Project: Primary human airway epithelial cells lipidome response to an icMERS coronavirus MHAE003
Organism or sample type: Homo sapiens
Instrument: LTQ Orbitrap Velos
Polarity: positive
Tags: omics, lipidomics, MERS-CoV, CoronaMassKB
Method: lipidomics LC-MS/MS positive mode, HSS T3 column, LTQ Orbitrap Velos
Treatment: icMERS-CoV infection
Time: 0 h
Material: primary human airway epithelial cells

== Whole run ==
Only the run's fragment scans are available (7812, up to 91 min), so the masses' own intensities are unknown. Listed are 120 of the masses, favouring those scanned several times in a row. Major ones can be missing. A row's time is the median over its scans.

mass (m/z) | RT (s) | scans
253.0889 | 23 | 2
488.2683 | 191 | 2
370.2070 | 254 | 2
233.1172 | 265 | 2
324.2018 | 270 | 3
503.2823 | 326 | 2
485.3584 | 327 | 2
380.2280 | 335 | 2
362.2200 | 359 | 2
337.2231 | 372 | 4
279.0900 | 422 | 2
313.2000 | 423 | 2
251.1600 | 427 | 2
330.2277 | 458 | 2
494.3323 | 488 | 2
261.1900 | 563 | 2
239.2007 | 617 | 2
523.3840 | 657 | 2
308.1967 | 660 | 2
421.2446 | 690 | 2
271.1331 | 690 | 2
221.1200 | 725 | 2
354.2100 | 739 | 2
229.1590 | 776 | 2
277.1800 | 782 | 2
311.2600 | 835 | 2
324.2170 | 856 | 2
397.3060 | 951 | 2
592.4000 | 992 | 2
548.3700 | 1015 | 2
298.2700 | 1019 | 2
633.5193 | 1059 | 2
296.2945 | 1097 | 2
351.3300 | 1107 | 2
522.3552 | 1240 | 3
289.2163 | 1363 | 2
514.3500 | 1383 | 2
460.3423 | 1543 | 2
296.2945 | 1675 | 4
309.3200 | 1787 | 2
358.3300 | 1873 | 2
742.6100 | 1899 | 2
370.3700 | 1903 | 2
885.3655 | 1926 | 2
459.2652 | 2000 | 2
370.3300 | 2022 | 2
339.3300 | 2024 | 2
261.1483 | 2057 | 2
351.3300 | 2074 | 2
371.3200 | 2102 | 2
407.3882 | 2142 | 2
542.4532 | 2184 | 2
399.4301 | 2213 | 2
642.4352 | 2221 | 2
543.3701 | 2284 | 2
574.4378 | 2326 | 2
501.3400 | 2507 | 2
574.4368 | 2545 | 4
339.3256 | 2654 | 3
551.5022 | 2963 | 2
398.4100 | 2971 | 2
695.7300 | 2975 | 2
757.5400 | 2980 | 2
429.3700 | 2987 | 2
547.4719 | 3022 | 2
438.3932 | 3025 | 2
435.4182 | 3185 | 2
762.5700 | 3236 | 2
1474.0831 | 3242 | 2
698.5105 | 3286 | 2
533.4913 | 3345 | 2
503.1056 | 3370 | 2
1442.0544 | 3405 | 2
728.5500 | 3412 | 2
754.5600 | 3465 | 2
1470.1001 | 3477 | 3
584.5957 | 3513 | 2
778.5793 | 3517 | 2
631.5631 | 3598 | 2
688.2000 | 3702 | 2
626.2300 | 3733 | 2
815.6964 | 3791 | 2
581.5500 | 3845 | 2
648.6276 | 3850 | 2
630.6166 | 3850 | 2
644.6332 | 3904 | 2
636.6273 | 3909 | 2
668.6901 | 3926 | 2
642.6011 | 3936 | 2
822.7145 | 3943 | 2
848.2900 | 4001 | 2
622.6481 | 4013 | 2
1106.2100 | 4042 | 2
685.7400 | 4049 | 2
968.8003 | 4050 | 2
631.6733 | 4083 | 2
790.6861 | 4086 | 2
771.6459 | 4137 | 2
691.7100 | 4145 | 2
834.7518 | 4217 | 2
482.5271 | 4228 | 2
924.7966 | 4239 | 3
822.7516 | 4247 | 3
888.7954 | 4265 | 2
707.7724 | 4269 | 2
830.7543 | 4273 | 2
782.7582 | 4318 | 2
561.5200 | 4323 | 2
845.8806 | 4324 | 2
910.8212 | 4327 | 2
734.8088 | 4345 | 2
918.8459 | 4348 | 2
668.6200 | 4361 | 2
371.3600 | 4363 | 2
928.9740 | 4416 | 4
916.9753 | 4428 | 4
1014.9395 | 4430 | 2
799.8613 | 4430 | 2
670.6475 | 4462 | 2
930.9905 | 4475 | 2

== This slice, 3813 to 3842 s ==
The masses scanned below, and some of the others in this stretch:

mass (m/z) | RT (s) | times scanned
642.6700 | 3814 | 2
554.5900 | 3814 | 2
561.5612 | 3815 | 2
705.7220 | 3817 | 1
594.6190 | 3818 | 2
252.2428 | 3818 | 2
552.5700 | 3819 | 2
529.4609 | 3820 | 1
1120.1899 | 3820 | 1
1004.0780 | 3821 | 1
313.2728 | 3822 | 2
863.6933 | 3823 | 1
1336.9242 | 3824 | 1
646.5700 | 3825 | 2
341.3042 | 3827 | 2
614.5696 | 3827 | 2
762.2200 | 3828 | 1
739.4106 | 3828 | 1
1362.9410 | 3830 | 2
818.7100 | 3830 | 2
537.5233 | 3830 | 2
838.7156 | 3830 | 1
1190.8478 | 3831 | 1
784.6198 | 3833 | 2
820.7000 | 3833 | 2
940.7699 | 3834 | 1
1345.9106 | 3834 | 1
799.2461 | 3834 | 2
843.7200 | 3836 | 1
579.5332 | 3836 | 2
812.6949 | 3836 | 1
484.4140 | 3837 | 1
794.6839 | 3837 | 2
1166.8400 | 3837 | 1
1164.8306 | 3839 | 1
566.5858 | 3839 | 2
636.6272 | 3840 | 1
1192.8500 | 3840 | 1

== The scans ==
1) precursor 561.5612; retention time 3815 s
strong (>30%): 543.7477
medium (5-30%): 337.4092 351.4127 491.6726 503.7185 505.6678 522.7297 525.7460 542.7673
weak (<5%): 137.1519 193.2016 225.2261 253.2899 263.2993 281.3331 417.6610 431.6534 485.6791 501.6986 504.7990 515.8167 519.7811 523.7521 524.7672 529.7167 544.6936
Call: Ion formula probably C38H73O2+. This scan alone may not settle the call.

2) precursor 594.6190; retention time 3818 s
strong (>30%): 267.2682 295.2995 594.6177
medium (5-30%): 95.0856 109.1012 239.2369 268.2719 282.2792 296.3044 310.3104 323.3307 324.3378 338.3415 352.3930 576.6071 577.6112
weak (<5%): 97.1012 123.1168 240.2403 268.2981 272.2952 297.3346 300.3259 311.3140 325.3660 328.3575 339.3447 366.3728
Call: Level 4: C39H79NO2 | [M+H]+.
Fragment ions:
  95.0856 C7H11+
  97.1012 C7H13+
  109.1012 C8H13+
  123.1168 C9H15+
  239.2369 C16H31O+
  267.2682 C18H35O+
  268.2981 C18H38N+
  282.2792 C18H36NO+
  295.2995 C20H39O+
  300.3259 C19H42NO+
  310.3104 C20H40NO+
  323.3307 C22H43O+
  328.3575 C21H46NO+
  338.3415 C22H44NO+
  352.3930 C24H50N+
  366.3728 C24H48NO+
  576.6071 C39H78NO+ loss of H2O
  594.6177 precursor

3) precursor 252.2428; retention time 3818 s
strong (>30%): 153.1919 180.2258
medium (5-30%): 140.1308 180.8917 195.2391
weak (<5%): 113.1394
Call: Ion formula C15H30N3+; adduct and structure open. This scan alone may not settle the call. Some main peaks are unassigned, so the spectrum may be mixed.

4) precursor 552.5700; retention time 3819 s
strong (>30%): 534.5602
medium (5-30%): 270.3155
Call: C36H74NO2+; most likely C36H73NO2 as [M+H]+. No structure assigned. Confidence 0.81.
Fragment ions:
  270.3155 C18H40N+
  534.5602 C36H72NO+ loss of H2O
Ranked candidates for C36H73NO2 [M+H]+:
  12-hydroxy-N-octadecyloctadecanamide, CCCCCCCCCCCCCCCCCCNC(=O)CCCCCCCCCCC(O)CCCCCC, p=0.16
  none of these, p=0.84

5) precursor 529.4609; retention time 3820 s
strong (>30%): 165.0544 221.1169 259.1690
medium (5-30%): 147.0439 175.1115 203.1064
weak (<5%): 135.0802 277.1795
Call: [M+H]+ of C35H60O3; a weak lead is CCCCCCCCCCCCCCCCCCOC(=O)C=Cc1cc(C(C)(C)C)c(O)c(C(C)(C)C)c1 or something close to it. Confidence 0.70. Likely class: Fatty Acyls.
Fragment ions:
  147.0439 C9H7O2+
  165.0544 C9H9O3+
  175.1115 C12H15O+
  203.1064 C13H15O2+
  221.1169 C13H17O3+
  259.1690 C17H23O2+

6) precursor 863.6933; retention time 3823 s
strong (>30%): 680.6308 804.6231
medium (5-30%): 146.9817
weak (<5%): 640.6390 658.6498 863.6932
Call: C49H97N2NaO6P+; most likely C49H97N2O6P as [M+Na]+. No structure assigned. Confidence 0.98. Likely class: Sphingolipids.
Fragment ions:
  146.9817 C2H5NaO4P+
  804.6231 C46H88NNaO6P+ loss of C3H9N
  863.6932 precursor

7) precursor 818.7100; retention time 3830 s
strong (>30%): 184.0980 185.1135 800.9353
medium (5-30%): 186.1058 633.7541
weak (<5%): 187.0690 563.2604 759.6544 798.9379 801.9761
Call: Ion formula probably C46H97N3O6P+. This scan alone may not settle the call.

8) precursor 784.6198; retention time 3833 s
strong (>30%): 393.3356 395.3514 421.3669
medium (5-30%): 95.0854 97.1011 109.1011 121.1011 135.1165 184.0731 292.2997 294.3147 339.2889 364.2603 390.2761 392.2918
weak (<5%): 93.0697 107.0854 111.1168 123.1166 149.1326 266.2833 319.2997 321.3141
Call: Ion formula C45H87NO7P+; adduct and structure open. Confidence 1.00. Likely class: Glycerophospholipids.
Fragment ions:
  95.0854 C7H11+
  97.1011 C7H13+
  109.1011 C8H13+
  121.1011 C9H13+
  123.1166 C9H15+
  135.1165 C10H15+
  184.0731 C5H15NO4P+
  292.2997 C20H38N+
  294.3147 C20H40N+
  321.3141 C22H41O+
  339.2889 C21H39O3+
  364.2603 C18H39NO4P+
  390.2761 C20H41NO4P+
  393.3356 C25H45O3+
  395.3514 C25H47O3+
  421.3669 C27H49O3+

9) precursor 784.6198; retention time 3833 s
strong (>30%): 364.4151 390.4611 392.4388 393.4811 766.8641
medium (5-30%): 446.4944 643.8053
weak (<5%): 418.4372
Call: A weak lead: PE 40:1, C45H88NO8P, [M+H-H2O]+. Some main peaks are unassigned, so the spectrum may be mixed.

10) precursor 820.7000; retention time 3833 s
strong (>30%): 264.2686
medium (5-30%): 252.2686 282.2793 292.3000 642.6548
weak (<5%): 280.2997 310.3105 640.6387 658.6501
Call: C50H94NO7+; most likely C50H95NO8 as [M+H-H2O]+. No structure assigned. Confidence 0.97. Likely class: Sphingolipids.
Fragment ions:
  252.2686 C17H34N+
  264.2686 C18H34N+
  282.2793 C18H36NO+
  292.3000 C20H38N+
  642.6548 C44H84NO+

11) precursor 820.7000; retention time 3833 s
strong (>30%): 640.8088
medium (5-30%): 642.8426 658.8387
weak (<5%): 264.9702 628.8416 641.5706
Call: Ion formula C50H94NO7+; adduct and structure open. This scan alone may not settle the call. Some main peaks are unassigned, so the spectrum may be mixed.

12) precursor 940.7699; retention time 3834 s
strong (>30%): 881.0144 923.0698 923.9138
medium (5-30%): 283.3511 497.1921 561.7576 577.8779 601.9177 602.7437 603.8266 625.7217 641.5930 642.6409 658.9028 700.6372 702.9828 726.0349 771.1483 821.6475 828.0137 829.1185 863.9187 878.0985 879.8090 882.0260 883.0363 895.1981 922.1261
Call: Ion formula probably C55H107NO8P+. Some main peaks are unassigned, so the spectrum may be mixed.

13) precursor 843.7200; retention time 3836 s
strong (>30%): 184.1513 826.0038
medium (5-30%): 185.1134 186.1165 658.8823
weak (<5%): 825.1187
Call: Ion formula probably C49H98N2O6P+. What was isolated is the M+2 isotope of that ion.

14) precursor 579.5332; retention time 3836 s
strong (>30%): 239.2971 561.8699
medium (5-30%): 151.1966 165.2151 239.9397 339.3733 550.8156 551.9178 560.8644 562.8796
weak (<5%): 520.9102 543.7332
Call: Ion formula C37H71O4+; adduct and structure open. This scan alone may not settle the call.

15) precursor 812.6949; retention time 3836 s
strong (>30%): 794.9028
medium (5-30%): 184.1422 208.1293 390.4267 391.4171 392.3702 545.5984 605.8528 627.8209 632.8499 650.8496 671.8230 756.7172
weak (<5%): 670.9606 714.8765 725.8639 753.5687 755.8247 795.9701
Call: Ion formula probably C48H94NO8+. Another ion of the same compound would help confirm this. Some main peaks are unassigned, so the spectrum may be mixed.

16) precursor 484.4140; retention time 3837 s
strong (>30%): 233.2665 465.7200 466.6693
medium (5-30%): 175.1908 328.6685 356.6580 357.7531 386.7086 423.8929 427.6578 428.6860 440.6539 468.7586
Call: Ion formula probably C32H54NO2+. This scan alone may not settle the call.

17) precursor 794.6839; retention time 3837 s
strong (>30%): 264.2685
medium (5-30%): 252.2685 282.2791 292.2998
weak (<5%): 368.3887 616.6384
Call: C48H92NO7+; most likely C48H93NO8 as [M+H-H2O]+. No structure assigned. Confidence 0.97. Likely class: Sphingolipids.
Fragment ions:
  252.2685 C17H34N+
  264.2685 C18H34N+
  282.2791 C18H36NO+
  292.2998 C20H38N+

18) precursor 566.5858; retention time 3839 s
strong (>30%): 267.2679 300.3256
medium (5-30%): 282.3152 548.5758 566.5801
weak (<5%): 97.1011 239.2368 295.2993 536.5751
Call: C37H76NO2+; most likely C37H75NO2 as [M+H]+. No structure assigned. Confidence 0.91.
Fragment ions:
  267.2679 C18H35O+
  282.3152 C19H40N+
  300.3256 C19H42NO+
  548.5758 C37H74NO+ loss of H2O
  566.5801 precursor

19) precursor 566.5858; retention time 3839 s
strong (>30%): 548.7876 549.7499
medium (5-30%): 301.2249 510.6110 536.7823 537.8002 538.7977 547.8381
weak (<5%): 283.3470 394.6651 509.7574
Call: Ion formula C37H76NO2+; adduct and structure open. This scan alone may not settle the call. Some main peaks are unassigned, so the spectrum may be mixed.

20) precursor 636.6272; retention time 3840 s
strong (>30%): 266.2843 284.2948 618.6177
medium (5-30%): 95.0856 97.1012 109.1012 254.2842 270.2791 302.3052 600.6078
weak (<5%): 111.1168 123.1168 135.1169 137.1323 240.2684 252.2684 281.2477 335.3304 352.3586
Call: A weak lead: Cer 41:1;O2, C41H81NO3, [M+H]+. Confidence 0.54.
Fragment ions:
  95.0856 C7H11+
  97.1012 C7H13+
  109.1012 C8H13+
  123.1168 C9H15+
  254.2842 C17H36N+
  266.2843 C18H36N+
  270.2791 C17H36NO+
  284.2948 C18H38NO+
  302.3052 C18H40NO2+
  600.6078 C41H78NO+ loss of 2 H2O
  618.6177 C41H80NO2+ loss of H2O

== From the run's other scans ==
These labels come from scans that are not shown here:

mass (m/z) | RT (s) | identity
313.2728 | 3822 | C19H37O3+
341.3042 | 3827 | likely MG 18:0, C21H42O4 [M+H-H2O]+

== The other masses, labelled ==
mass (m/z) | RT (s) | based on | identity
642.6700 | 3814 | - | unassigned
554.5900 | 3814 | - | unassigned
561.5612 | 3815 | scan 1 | tentatively C38H73O2+
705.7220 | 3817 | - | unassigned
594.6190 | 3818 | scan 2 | probably C39H79NO2 [M+H]+
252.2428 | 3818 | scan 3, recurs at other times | probably C15H30N3+ (the spectrum may be mixed) (perhaps background, or a peak's tail)
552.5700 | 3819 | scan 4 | probably C36H73NO2 [M+H]+
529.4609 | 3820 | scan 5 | tentatively CCCCCCCCCCCCCCCCCCOC(=O)C=Cc1cc(C(C)(C)C)c(O)c(C(C)(C)C)c1 or an isomer, C35H60O3 [M+H]+, usually a lab contaminant
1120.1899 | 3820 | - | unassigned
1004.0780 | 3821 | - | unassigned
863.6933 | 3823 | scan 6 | probably C49H97N2O6P [M+Na]+
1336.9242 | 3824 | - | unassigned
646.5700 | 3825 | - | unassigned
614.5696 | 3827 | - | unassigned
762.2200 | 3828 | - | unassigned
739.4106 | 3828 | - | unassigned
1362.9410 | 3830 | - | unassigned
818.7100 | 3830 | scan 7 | tentatively C46H97N3O6P+
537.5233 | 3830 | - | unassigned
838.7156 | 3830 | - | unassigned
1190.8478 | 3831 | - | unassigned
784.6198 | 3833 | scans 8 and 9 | tentatively PE 40:1, C45H88NO8P [M+H-H2O]+ (the spectrum may be mixed)
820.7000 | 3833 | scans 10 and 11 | probably C50H95NO8 [M+H-H2O]+
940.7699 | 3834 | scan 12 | tentatively C55H107NO8P+ (the spectrum may be mixed)
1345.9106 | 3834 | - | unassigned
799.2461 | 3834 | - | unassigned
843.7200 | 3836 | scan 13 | perhaps an isotope peak of C49H98N2O6P+
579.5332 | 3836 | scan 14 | probably C37H71O4+
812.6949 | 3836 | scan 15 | tentatively C48H94NO8+ (the spectrum may be mixed)
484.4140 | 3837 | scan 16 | tentatively C32H54NO2+
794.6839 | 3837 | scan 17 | probably C48H93NO8 [M+H-H2O]+
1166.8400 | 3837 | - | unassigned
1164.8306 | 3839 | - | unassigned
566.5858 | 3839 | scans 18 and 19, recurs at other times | probably C37H75NO2 [M+H]+ (perhaps background, or a peak's tail)
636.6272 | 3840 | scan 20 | tentatively Cer 41:1;O2, C41H81NO3 [M+H]+
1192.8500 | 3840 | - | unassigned